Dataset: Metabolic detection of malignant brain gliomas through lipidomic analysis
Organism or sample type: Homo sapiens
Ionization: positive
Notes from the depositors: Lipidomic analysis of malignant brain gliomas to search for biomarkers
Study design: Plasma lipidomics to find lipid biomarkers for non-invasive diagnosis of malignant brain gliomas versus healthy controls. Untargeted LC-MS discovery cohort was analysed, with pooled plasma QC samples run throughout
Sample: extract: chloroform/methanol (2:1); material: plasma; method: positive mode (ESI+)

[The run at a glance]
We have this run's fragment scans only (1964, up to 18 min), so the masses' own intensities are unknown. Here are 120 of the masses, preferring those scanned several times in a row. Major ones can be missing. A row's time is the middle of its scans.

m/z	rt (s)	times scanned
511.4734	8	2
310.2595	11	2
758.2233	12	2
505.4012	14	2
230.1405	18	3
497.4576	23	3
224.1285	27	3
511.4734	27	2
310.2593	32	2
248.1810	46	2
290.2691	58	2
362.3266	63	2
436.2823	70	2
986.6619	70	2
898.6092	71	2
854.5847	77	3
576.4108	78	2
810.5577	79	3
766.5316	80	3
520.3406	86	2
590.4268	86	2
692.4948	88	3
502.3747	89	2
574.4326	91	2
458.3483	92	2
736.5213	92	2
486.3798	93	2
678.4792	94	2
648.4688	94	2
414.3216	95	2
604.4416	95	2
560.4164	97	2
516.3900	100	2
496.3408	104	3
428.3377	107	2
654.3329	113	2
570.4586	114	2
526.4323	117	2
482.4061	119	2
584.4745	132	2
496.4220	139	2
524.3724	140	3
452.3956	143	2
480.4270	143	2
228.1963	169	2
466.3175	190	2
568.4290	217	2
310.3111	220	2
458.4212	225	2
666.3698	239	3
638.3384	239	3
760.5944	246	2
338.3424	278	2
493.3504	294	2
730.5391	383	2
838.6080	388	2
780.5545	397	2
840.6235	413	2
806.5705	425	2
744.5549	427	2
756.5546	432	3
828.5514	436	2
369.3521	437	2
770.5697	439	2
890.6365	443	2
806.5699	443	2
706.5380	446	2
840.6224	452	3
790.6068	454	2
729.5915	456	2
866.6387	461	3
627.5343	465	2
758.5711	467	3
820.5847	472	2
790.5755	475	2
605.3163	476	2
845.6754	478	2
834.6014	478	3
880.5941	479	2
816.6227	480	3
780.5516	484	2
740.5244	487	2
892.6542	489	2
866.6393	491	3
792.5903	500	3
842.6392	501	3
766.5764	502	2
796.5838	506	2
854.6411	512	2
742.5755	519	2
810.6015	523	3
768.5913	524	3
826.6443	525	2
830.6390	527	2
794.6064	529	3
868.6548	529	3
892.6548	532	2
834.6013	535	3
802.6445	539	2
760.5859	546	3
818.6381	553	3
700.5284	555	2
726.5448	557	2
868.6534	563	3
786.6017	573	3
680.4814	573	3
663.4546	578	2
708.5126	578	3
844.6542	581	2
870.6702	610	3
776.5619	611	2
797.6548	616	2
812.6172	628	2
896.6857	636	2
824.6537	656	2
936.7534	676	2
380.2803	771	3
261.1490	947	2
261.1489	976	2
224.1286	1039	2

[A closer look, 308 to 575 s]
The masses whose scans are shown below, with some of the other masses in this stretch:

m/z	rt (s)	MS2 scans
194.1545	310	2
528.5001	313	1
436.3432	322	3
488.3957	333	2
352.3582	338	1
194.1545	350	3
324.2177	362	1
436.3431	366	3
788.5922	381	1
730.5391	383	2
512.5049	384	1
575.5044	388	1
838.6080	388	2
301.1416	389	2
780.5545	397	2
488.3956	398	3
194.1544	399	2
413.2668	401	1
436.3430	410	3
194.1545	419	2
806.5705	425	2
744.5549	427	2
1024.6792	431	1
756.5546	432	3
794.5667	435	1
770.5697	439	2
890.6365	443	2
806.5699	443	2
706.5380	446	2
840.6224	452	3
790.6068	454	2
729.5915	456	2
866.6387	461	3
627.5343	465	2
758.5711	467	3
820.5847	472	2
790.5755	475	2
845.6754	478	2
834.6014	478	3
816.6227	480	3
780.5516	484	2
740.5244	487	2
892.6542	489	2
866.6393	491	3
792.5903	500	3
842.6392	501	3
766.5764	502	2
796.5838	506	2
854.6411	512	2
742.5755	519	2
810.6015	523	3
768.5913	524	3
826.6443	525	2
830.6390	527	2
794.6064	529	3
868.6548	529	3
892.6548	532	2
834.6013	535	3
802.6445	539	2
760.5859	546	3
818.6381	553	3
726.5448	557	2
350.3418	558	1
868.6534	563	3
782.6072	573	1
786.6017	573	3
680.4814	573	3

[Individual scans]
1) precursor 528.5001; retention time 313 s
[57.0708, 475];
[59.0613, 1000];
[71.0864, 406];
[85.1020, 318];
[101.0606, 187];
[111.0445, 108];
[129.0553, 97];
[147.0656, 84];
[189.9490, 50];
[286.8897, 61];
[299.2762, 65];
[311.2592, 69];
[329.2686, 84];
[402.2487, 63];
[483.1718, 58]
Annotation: Likely formula C32H62O4 ([M+NH4]+, ion C32H66NO4+). Estimated probability 0.90. Likely class: Fatty Acyls.
Possible structures for C32H62O4 [M+NH4]+ (probability): bis(11-methyldodecyl) hexanedioate, CC(C)CCCCCCCCCCOC(=O)CCCCC(=O)OCCCCCCCCCCC(C)C 0.16 | ditridecyl hexanedioate, CCCCCCCCCCCCCOC(=O)CCCCC(=O)OCCCCCCCCCCCCC 0.12 | not listed 0.72
Peak assignments: 147.0656 C6H11O4+ | 129.0553 C6H9O3+ | 111.0445 C6H7O2+ | 101.0606 C5H9O2+ | 85.1020 C6H13+ | 71.0864 C5H11+ | 57.0708 C4H9+

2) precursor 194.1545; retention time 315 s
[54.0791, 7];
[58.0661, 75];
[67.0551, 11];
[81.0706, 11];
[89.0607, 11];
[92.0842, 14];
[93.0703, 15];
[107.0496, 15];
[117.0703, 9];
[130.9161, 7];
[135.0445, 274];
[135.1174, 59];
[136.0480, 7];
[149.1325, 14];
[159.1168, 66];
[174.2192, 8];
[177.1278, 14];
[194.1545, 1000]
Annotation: Likely formula C12H19NO ([M+H]+, ion C12H20NO+).

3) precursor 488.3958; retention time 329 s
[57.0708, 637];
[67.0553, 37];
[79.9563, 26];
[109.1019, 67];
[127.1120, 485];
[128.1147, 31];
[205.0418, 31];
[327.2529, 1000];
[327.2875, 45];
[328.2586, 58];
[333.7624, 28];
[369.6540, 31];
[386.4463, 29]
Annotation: Ion formula C27H54NO6+; adduct and structure open. A better scan would help confirm this. Estimated probability 0.98.
Peak assignments: 127.1120 C8H15O+ | 109.1019 C8H13+ | 57.0708 C4H9+

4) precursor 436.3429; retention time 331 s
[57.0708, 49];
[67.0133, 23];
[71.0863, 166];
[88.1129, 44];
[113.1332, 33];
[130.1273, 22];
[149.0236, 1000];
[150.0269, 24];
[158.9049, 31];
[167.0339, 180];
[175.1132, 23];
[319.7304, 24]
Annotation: Likely formula C26H42O4 ([M+NH4]+, ion C26H46NO4+). Estimated probability 0.93.
Possible structures for C26H42O4 [M+NH4]+ (probability): Dinonyl phthalate, CCCCCCCCCOC(=O)c1ccccc1C(=O)OCCCCCCCCC 0.11 | Octyl decyl phthalate, CCCCCCCCCCOC(=O)c1ccccc1C(=O)OCCCCCCCC 0.05 | 1-O-heptyl 2-O-undecyl benzene-1,2-dicarboxylate, CCCCCCCCCCCOC(=O)c1ccccc1C(=O)OCCCCCCC 0.04 | bis(2-ethylheptyl) benzene-1,2-dicarboxylate, CCCCCC(CC)COC(=O)c1ccccc1C(=O)OCC(CC)CCCCC 0.03 | not listed 0.77
Peak assignments: 167.0339 C8H7O4+ | 149.0236 C8H5O3+ | 71.0863 C5H11+ | 57.0708 C4H9+

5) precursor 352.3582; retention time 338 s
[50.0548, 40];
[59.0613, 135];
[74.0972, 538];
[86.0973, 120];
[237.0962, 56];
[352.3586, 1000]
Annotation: Tentative composition C23H46NO+. Estimated probability 0.83.
Peak assignments: 352.3586 precursor | 86.0973 C5H12N+ | 74.0972 C4H12N+

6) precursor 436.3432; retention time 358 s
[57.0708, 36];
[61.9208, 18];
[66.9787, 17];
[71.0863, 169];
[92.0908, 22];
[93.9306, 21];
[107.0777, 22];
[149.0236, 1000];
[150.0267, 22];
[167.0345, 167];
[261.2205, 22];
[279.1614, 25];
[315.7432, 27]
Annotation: Likely formula C26H42O4 ([M+NH4]+, ion C26H46NO4+). Estimated probability 0.92.
Possible structures for C26H42O4 [M+NH4]+ (probability): Dinonyl phthalate, CCCCCCCCCOC(=O)c1ccccc1C(=O)OCCCCCCCCC 0.11 | Octyl decyl phthalate, CCCCCCCCCCOC(=O)c1ccccc1C(=O)OCCCCCCCC 0.05 | 1-O-heptyl 2-O-undecyl benzene-1,2-dicarboxylate, CCCCCCCCCCCOC(=O)c1ccccc1C(=O)OCCCCCCC 0.04 | bis(2-ethylheptyl) benzene-1,2-dicarboxylate, CCCCCC(CC)COC(=O)c1ccccc1C(=O)OCC(CC)CCCCC 0.03 | not listed 0.77
Peak assignments: 167.0345 C8H7O4+ | 149.0236 C8H5O3+ | 71.0863 C5H11+

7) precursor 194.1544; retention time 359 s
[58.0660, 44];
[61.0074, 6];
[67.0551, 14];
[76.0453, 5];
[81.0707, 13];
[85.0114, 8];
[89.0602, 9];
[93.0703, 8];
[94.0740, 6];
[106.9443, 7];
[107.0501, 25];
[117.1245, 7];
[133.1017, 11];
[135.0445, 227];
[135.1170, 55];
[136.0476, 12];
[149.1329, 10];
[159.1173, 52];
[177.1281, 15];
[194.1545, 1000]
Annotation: Likely formula C12H19NO ([M+H]+, ion C12H20NO+).

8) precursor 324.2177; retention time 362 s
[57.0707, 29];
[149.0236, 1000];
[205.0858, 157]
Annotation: [M+NH4]+ of C18H26O4; a weak lead is 2-O-(3-methylbutyl) 1-O-pentyl benzene-1,2-dicarboxylate, CCCCCOC(=O)c1ccccc1C(=O)OCCC(C)C or something close to it. Estimated probability 0.51.
Peak assignments: 149.0236 C8H5O3+

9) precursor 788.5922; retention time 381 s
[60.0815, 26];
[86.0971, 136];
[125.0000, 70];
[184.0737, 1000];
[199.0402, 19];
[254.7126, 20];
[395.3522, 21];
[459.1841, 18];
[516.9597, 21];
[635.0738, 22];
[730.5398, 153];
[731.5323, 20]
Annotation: Tentative composition C42H83N3O8P+. Estimated probability 0.67.
Peak assignments: 730.5398 C40H77NO8P+ (C2H6N2 lost) | 184.0737 C5H15NO4P+ | 125.0000 C2H6O4P+ | 86.0971 C5H12N+

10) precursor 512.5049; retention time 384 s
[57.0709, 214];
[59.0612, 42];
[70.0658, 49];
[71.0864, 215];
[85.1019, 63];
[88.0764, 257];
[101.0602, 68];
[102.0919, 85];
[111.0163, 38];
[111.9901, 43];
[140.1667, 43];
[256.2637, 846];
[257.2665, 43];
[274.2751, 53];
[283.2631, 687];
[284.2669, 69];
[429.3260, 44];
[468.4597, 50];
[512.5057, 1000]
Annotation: Ion formula C32H66NO3+; adduct and structure open.

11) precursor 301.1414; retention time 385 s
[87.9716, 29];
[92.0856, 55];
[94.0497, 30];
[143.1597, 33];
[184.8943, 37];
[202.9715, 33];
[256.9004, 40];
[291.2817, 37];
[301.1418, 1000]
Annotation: Ion formula C16H22NaO4+; adduct and structure open. May be an in-source fragment.

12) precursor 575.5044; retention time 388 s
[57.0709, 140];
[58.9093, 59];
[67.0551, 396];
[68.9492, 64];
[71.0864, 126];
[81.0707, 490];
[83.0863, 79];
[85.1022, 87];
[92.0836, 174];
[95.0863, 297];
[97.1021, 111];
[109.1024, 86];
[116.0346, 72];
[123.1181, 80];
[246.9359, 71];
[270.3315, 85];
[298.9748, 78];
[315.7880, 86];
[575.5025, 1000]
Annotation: Tentative formulas, best first: C37H67O4+ 0.83. Top candidate: [M+H]+ of C37H66O4. If C37H67O4+: fragment formulas: 123.1181 C9H15+, 109.1024 C8H13+, 97.1021 C7H13+, 95.0863 C7H11+, 85.1022 C6H13+, 83.0863 C6H11+, 81.0707 C6H9+, 71.0864 C5H11+, 67.0551 C5H7+, 57.0709 C4H9+.

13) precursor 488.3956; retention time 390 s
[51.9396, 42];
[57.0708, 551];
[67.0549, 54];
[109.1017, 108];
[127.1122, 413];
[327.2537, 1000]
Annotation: Tentative composition C27H54NO6+.
Peak assignments: 327.2537 C19H35O4+ | 127.1122 C8H15O+ | 109.1017 C8H13+ | 67.0549 C5H7+ | 57.0708 C4H9+

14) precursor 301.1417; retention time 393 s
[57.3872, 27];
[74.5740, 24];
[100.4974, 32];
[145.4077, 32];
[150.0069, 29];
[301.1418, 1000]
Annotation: Tentative composition C16H22NaO4+. May be an in-source fragment.

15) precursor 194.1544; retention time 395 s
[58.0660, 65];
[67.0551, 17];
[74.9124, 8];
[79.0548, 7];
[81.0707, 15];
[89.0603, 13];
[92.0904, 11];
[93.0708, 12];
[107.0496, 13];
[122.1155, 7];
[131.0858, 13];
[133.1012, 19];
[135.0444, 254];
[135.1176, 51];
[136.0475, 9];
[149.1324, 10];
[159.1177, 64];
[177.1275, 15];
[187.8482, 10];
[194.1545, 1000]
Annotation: Likely formula C12H19NO ([M+H]+, ion C12H20NO+).

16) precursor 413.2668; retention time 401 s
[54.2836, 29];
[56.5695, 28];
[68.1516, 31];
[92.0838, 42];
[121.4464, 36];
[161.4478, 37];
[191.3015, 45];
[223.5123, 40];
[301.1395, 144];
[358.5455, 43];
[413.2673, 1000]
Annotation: Ion formula C24H38NaO4+; adduct and structure open. A better scan would help confirm this.

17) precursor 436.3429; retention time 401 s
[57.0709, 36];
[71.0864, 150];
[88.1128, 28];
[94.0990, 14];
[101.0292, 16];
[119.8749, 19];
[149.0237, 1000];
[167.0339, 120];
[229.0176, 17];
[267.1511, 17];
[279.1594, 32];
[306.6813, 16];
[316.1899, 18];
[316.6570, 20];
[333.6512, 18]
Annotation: Likely formula C26H42O4 ([M+NH4]+, ion C26H46NO4+). Estimated probability 0.92.
Possible structures for C26H42O4 [M+NH4]+ (probability): Dinonyl phthalate, CCCCCCCCCOC(=O)c1ccccc1C(=O)OCCCCCCCCC 0.11 | Octyl decyl phthalate, CCCCCCCCCCOC(=O)c1ccccc1C(=O)OCCCCCCCC 0.05 | 1-O-heptyl 2-O-undecyl benzene-1,2-dicarboxylate, CCCCCCCCCCCOC(=O)c1ccccc1C(=O)OCCCCCCC 0.04 | bis(2-ethylheptyl) benzene-1,2-dicarboxylate, CCCCCC(CC)COC(=O)c1ccccc1C(=O)OCC(CC)CCCCC 0.03 | not listed 0.77
Peak assignments: 167.0339 C8H7O4+ | 149.0237 C8H5O3+ | 71.0864 C5H11+

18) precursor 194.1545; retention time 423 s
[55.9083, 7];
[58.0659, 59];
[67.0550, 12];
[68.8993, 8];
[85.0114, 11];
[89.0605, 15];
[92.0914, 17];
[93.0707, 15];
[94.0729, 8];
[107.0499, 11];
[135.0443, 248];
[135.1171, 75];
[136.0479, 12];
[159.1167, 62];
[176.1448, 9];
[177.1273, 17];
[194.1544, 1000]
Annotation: Tentative composition C12H20NO+. The call may need more than this one scan.

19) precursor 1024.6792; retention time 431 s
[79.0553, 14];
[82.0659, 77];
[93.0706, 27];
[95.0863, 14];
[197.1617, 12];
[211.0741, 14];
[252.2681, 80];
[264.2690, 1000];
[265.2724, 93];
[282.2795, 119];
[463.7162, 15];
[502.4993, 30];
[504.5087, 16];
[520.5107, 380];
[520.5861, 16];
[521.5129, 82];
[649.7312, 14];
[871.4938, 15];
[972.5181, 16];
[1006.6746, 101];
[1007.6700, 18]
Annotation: Ion formula C52H98NO18+; adduct and structure open.

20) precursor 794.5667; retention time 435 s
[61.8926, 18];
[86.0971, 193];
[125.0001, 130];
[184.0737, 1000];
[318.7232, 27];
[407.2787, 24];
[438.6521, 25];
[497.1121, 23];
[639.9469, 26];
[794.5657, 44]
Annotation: Likely formula C45H80NO8P ([M+H]+, ion C45H81NO8P+). Estimated probability 0.98. Likely class: Glycerophospholipids.
Peak assignments: 794.5657 precursor | 184.0737 C5H15NO4P+ | 125.0001 C2H6O4P+ | 86.0971 C5H12N+

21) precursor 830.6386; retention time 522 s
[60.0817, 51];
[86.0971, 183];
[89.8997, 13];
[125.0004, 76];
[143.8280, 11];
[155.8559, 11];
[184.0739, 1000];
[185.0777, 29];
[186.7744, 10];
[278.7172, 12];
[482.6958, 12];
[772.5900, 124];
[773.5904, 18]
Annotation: Low-mass fragments fit 86.0971 C5H12N+, 60.0817 C3H10N+.

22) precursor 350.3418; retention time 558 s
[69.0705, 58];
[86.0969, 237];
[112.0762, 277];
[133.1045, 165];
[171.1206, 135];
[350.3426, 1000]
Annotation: Likely formula C23H43NO ([M+H]+, ion C23H44NO+). Estimated probability 0.89.
Peak assignments: 350.3426 precursor | 112.0762 C6H10NO+ | 86.0969 C5H12N+ | 69.0705 C5H9+

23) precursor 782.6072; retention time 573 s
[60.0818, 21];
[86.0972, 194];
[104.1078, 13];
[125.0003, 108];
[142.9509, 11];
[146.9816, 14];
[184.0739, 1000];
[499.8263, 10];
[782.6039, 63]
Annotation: Tentative composition C45H85NO7P+. Estimated probability 0.85.
Peak assignments: 782.6039 precursor | 184.0739 C5H15NO4P+ | 125.0003 C2H6O4P+ | 86.0972 C5H12N+

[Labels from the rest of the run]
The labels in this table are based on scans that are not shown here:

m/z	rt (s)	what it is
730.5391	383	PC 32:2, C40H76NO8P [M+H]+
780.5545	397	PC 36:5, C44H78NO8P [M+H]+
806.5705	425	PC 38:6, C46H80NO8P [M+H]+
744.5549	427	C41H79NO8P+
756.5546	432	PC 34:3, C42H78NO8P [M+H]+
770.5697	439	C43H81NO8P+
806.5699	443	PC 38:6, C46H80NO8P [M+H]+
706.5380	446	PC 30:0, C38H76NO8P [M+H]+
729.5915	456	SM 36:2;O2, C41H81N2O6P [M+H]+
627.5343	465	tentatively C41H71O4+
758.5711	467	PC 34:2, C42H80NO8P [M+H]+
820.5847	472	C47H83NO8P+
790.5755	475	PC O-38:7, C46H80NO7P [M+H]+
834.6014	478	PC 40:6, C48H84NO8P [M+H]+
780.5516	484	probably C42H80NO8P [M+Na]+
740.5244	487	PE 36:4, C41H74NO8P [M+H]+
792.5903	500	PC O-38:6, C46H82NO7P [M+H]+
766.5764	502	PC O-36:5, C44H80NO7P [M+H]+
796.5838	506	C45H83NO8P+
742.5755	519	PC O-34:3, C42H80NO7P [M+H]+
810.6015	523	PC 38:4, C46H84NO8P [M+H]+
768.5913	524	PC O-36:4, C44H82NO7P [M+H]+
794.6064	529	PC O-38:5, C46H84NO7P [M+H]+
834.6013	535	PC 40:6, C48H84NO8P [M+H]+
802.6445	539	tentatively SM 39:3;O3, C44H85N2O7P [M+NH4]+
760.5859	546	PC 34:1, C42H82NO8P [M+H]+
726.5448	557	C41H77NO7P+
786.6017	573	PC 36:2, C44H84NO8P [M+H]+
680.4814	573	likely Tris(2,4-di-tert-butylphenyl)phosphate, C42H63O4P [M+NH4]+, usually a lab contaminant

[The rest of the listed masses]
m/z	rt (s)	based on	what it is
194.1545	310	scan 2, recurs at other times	probably C12H19NO [M+H]+ (perhaps background, or a peak's tail)
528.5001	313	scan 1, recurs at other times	probably C32H62O4 [M+NH4]+ (perhaps background, or a peak's tail)
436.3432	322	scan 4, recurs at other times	probably C26H42O4 [M+NH4]+ (perhaps background, or a peak's tail)
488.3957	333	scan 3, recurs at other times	probably C27H54NO6+ (perhaps background, or a peak's tail)
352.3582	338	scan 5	tentatively C23H46NO+
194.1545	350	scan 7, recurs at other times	probably C12H19NO [M+H]+ (perhaps background, or a peak's tail)
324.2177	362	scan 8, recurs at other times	tentatively 2-O-(3-methylbutyl) 1-O-pentyl benzene-1,2-dicarboxylate or an isomer, C18H26O4 [M+NH4]+, usually a lab contaminant (perhaps background, or a peak's tail)
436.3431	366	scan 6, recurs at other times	probably C26H42O4 [M+NH4]+ (perhaps background, or a peak's tail)
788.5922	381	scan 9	tentatively C42H83N3O8P+
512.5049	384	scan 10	probably C32H66NO3+
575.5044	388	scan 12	unassigned
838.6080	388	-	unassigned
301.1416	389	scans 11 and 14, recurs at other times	probably C16H22NaO4+ (perhaps background, or a peak's tail)
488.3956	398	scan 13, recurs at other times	tentatively C27H54NO6+ (perhaps background, or a peak's tail)
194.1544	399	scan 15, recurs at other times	probably C12H19NO [M+H]+ (perhaps background, or a peak's tail)
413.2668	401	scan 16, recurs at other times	probably C24H38NaO4+ (perhaps background, or a peak's tail)
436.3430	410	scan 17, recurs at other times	probably C26H42O4 [M+NH4]+ (perhaps background, or a peak's tail)
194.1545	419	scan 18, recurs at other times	tentatively C12H20NO+ (perhaps background, or a peak's tail)
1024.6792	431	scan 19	probably C52H98NO18+
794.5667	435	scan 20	probably C45H80NO8P [M+H]+
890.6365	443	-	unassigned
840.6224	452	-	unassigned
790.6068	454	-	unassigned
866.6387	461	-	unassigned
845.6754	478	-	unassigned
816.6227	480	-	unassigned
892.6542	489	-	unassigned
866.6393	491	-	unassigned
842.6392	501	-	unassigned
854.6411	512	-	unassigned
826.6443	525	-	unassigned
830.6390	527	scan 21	unassigned
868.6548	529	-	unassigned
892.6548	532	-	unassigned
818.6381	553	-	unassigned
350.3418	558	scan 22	probably C23H43NO [M+H]+
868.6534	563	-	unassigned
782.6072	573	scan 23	tentatively C45H85NO7P+